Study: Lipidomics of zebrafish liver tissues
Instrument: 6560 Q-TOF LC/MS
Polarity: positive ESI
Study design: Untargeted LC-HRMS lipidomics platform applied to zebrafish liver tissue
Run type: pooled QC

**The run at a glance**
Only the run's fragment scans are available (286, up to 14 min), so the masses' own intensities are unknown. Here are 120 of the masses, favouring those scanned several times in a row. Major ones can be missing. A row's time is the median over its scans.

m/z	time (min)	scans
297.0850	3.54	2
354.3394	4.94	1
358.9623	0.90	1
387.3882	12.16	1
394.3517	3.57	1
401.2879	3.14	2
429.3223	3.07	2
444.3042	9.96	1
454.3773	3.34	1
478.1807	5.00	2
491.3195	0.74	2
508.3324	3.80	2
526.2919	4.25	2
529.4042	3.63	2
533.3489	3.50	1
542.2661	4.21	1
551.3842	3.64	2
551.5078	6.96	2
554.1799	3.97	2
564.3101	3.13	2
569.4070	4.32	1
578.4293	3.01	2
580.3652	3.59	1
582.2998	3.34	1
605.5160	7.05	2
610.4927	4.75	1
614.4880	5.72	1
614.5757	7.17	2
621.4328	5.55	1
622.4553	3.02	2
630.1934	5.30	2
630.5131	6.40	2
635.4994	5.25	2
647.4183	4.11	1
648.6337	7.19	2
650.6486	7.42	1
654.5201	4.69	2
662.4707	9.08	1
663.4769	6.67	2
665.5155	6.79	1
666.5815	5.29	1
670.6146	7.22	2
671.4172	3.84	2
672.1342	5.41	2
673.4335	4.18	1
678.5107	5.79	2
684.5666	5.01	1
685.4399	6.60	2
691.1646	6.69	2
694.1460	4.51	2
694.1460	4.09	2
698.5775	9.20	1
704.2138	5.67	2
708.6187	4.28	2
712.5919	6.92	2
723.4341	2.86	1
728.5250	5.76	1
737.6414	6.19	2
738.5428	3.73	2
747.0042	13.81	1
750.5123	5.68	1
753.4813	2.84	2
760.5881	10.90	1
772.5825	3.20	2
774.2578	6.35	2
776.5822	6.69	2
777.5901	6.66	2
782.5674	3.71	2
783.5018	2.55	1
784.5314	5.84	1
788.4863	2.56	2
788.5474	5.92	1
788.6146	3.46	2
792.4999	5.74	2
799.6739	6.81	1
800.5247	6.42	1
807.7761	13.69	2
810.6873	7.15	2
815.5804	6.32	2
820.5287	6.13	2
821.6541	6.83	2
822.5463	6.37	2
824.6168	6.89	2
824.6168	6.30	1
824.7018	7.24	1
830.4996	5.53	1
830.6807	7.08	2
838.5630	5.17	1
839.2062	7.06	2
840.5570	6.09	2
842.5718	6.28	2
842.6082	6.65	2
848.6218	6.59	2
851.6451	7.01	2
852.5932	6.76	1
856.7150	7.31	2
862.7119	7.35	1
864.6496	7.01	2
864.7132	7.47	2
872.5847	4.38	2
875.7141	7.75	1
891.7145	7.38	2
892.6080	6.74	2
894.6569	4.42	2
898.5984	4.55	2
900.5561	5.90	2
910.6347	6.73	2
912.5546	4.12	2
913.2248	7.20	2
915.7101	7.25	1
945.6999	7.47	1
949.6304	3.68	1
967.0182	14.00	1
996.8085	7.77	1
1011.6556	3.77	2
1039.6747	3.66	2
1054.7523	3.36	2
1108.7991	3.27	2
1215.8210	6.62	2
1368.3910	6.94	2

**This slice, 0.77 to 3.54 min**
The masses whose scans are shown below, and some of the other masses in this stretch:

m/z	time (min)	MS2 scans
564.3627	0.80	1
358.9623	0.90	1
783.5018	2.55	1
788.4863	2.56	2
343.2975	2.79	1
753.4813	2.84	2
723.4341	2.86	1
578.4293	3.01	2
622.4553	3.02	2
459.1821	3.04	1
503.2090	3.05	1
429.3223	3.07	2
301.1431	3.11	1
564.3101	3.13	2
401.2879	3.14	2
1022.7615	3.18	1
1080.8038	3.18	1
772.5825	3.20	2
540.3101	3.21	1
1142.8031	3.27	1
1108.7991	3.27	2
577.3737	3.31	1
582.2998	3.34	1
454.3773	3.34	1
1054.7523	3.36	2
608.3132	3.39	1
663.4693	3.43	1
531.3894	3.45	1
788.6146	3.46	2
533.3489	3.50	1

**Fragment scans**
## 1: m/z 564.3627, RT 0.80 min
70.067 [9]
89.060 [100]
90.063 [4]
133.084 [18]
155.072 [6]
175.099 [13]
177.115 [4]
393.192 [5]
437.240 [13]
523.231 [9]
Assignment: [M+NH4]+ of C24H50O13, probably dodecaethylene glycol, OCCOCCOCCOCCOCCOCCOCCOCCOCCOCCOCCOCCO. (p = 0.84). Likely class: Organooxygen compounds.
Possible structures for C24H50O13 [M+NH4]+ (probability): dodecaethylene glycol, OCCOCCOCCOCCOCCOCCOCCOCCOCCOCCOCCOCCO: 0.84; something else: 0.16

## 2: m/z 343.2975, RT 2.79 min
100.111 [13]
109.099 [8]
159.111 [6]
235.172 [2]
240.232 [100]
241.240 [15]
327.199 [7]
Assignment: Composition C19H39N2O3+; not identified further. (p = 1.00) Likely class: Carboxylic acids and derivatives.

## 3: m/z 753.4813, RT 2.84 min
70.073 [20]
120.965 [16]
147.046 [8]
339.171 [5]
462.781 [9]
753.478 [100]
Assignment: Ion formula probably C36H74KO13+. This ion alone may not settle the call.

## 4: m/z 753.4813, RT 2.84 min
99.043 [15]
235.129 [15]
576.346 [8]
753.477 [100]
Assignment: Ion formula probably C36H74KO13+. This ion alone may not settle the call.

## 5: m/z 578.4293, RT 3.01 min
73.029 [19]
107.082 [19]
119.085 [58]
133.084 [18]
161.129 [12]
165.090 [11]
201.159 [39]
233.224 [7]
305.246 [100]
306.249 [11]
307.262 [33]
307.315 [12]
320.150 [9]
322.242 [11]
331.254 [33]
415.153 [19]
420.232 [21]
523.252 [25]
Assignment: Ion formula probably C28H61NNaO9+. This ion alone may not settle the call. (p = 0.82)

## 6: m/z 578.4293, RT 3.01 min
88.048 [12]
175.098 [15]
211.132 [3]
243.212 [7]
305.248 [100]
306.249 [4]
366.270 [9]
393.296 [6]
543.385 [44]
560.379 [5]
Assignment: Neutral losses: H2O + NH3 to 543.385. Ion formula probably C28H61NNaO9+. This ion alone may not settle the call. (p = 0.80)

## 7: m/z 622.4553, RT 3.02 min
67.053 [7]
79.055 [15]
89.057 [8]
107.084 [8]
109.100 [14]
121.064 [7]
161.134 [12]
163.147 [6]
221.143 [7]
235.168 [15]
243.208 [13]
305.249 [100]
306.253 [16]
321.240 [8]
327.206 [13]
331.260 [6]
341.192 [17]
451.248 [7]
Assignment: Ion formula probably C30H65NNaO10+. This ion alone may not settle the call.

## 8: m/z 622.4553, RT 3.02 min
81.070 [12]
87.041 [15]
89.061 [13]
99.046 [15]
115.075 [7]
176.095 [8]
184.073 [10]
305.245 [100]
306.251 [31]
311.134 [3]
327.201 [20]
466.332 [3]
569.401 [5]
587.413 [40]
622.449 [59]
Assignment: Neutral losses: H2O + NH3 to 587.413. Ion formula probably C30H65NNaO10+. This ion alone may not settle the call. (p = 0.82)

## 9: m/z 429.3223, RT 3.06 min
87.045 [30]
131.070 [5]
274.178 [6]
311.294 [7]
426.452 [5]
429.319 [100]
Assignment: Ion formula probably C22H46NaO6+. This ion alone may not settle the call.

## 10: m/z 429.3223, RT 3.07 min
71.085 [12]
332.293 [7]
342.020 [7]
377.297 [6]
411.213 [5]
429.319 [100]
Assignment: Tentatively Laureth-5, CCCCCCCCCCCCOCCOCCOCCOCCOCCO or a related isomer (C22H46O6, [M+Na]+). (p = 0.67) Likely class: Organooxygen compounds. This ion alone may not settle the call.

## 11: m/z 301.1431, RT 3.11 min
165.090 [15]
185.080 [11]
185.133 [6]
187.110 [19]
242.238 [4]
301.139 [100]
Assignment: Fragment formulas: 187.110 C11H16NaO+, 185.133 C14H17+, 185.080 C9H13O4+, 165.090 C10H13O2+. Composition C16H22NaO4+; not identified further. (p = 0.94)

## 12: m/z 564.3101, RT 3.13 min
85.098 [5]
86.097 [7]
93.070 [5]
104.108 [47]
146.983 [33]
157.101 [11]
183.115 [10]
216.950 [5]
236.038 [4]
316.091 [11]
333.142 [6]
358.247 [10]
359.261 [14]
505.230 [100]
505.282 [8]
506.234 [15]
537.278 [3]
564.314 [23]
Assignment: Neutral losses: C3H9N to 505.230. Fragment formulas: 505.230 C25H39NaO7P+, 316.091 C11H20NNaO6P+, 157.101 C12H13+, 146.983 C4H4O4P+. Tentatively the lipid LPC 20:5 (C28H48NO7P, [M+Na]+). (p = 0.70)

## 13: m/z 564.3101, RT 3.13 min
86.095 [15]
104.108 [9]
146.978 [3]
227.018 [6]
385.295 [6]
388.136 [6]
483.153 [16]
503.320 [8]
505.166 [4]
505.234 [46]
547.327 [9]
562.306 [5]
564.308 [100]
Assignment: Neutral losses: C3H9N to 505.234. Fragment formulas: 505.234 C25H39NaO7P+, 104.108 C5H14NO+, 86.095 C5H12N+. Likely the lipid LPC 20:5 (C28H48NO7P, [M+Na]+). (p = 0.77)

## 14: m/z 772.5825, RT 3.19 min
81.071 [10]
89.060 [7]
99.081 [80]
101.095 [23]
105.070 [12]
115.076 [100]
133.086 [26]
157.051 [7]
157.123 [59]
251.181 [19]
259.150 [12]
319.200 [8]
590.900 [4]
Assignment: Fragment formulas: 133.086 C6H13O3+, 115.076 C6H11O2+, 105.070 C8H9+, 99.081 C6H11O+. Ion formula probably C39H82NO13+. (p = 0.53).
Possible structures for C39H78O13 [M+NH4]+ (probability): C=CCOCC(C)OCC(C)OCC(C)OCC(C)OCC(C)OCC(C)OCC(C)OCC(C)OCC(C)OCC(C)OCC(C)OCC(C)O (in silico): 0.09; C=CCOC(C)COC(C)COC(C)COC(C)COC(C)COC(C)COC(C)COC(C)COC(C)COC(C)COC(C)COC(C)CO (in silico): 0.04; something else: 0.87

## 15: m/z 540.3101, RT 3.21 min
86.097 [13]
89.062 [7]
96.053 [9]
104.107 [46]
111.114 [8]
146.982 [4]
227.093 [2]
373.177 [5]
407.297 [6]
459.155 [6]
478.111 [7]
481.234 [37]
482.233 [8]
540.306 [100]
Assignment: Neutral losses: C3H9N to 481.234. Fragments: 481.234 C23H39NaO7P+, 104.107 C5H14NO+, 86.097 C5H12N+. Likely formula C26H48NO7P ([M+Na]+, ion C26H48NNaO7P+). (p = 0.95) Likely class: Glycerophospholipids.

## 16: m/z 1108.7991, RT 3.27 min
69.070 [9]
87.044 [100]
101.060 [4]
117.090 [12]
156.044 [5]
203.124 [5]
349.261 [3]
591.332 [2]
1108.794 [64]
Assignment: Small ions: 87.044 C4H7O2+, 69.070 C5H9+.

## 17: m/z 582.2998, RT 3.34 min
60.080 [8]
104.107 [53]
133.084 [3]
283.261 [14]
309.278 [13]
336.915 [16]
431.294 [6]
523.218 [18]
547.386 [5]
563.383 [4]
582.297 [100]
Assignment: Small ions: 104.107 C5H14NO+, 60.080 C3H10N+.

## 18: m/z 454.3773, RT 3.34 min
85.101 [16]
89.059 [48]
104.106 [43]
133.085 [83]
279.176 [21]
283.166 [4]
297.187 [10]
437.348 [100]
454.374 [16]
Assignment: Neutral losses: NH3 to 437.348. Peaks explained: 437.348 C23H49O7+, 133.085 C6H13O3+, 89.059 C4H9O2+, 85.101 C6H13+. Ion formula probably C23H52NO7+. (p = 0.75)

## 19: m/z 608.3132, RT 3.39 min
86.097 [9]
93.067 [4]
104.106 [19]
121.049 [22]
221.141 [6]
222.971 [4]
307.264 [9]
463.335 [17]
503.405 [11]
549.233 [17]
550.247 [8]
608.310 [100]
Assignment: Neutral losses: C3H9N to 549.233. Small ions: 104.106 C5H14NO+, 86.097 C5H12N+.

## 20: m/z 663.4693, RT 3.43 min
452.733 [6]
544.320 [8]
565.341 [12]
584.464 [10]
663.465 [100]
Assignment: Ion formula probably C33H68NaO11+. This ion alone may not settle the call.

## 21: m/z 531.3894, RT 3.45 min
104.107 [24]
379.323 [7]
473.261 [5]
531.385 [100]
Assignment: Ion formula probably C27H56NaO8+. This ion alone may not settle the call.

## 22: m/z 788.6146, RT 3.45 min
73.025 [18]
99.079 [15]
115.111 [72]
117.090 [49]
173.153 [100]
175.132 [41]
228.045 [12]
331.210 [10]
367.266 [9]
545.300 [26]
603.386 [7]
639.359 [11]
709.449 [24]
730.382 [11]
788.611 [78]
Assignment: Assigned ions: 173.153 C10H21O2+, 115.111 C7H15O+. Likely formula C40H82O13 ([M+NH4]+, ion C40H86NO13+). (p = 0.82). Likely class: Organooxygen compounds.
Possible structures for C40H82O13 [M+NH4]+ (probability): CCCCOCC(C)OCC(C)OCC(C)OCC(C)OCC(C)OCC(C)OCC(C)OCC(C)OCC(C)OCC(C)OCC(C)OCC(C)O: 0.49; CCCCOC(C)COC(C)COC(C)COC(C)COC(C)COC(C)COC(C)COC(C)COC(C)COC(C)COC(C)COC(C)CO: 0.15; something else: 0.36

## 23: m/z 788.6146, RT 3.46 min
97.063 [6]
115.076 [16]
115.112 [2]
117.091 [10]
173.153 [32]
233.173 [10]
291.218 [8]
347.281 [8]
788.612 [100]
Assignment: Likely formula C40H82O13 ([M+NH4]+, ion C40H86NO13+). (p = 0.82). Likely class: Organooxygen compounds. This scan alone may not settle the call.
Possible structures for C40H82O13 [M+NH4]+ (probability): CCCCOCC(C)OCC(C)OCC(C)OCC(C)OCC(C)OCC(C)OCC(C)OCC(C)OCC(C)OCC(C)OCC(C)OCC(C)O: 0.40; CCCCOC(C)COC(C)COC(C)COC(C)COC(C)COC(C)COC(C)COC(C)COC(C)COC(C)COC(C)COC(C)CO: 0.12; something else: 0.48

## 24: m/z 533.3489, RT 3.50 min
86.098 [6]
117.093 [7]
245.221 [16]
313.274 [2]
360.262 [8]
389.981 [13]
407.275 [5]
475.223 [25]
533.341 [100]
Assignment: Ion formula probably C26H54KO8+. This ion alone may not settle the call.

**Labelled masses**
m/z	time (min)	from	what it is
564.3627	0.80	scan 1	likely dodecaethylene glycol, C24H50O13 [M+NH4]+, usually a lab contaminant
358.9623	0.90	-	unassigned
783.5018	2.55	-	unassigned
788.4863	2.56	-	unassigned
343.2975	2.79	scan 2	C19H39N2O3+
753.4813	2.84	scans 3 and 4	tentatively C36H74KO13+
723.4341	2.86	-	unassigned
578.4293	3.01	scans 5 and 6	tentatively C28H61NNaO9+
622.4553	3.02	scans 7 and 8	tentatively C30H65NNaO10+
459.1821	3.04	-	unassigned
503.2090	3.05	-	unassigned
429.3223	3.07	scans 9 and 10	tentatively Laureth-5 or an isomer, C22H46O6 [M+Na]+, usually a lab contaminant
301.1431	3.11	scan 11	C16H22NaO4+
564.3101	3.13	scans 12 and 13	likely LPC 20:5, C28H48NO7P [M+Na]+
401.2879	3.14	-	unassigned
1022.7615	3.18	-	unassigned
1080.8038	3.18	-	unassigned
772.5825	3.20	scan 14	tentatively C39H82NO13+
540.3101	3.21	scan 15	probably C26H48NO7P [M+Na]+
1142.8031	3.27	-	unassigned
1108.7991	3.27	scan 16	unassigned
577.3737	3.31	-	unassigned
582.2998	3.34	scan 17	unassigned
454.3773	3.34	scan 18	tentatively C23H52NO7+
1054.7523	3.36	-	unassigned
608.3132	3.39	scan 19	unassigned
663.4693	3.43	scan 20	tentatively C33H68NaO11+
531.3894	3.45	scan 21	tentatively C27H56NaO8+
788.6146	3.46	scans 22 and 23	probably C40H82O13 [M+NH4]+
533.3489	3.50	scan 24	tentatively C26H54KO8+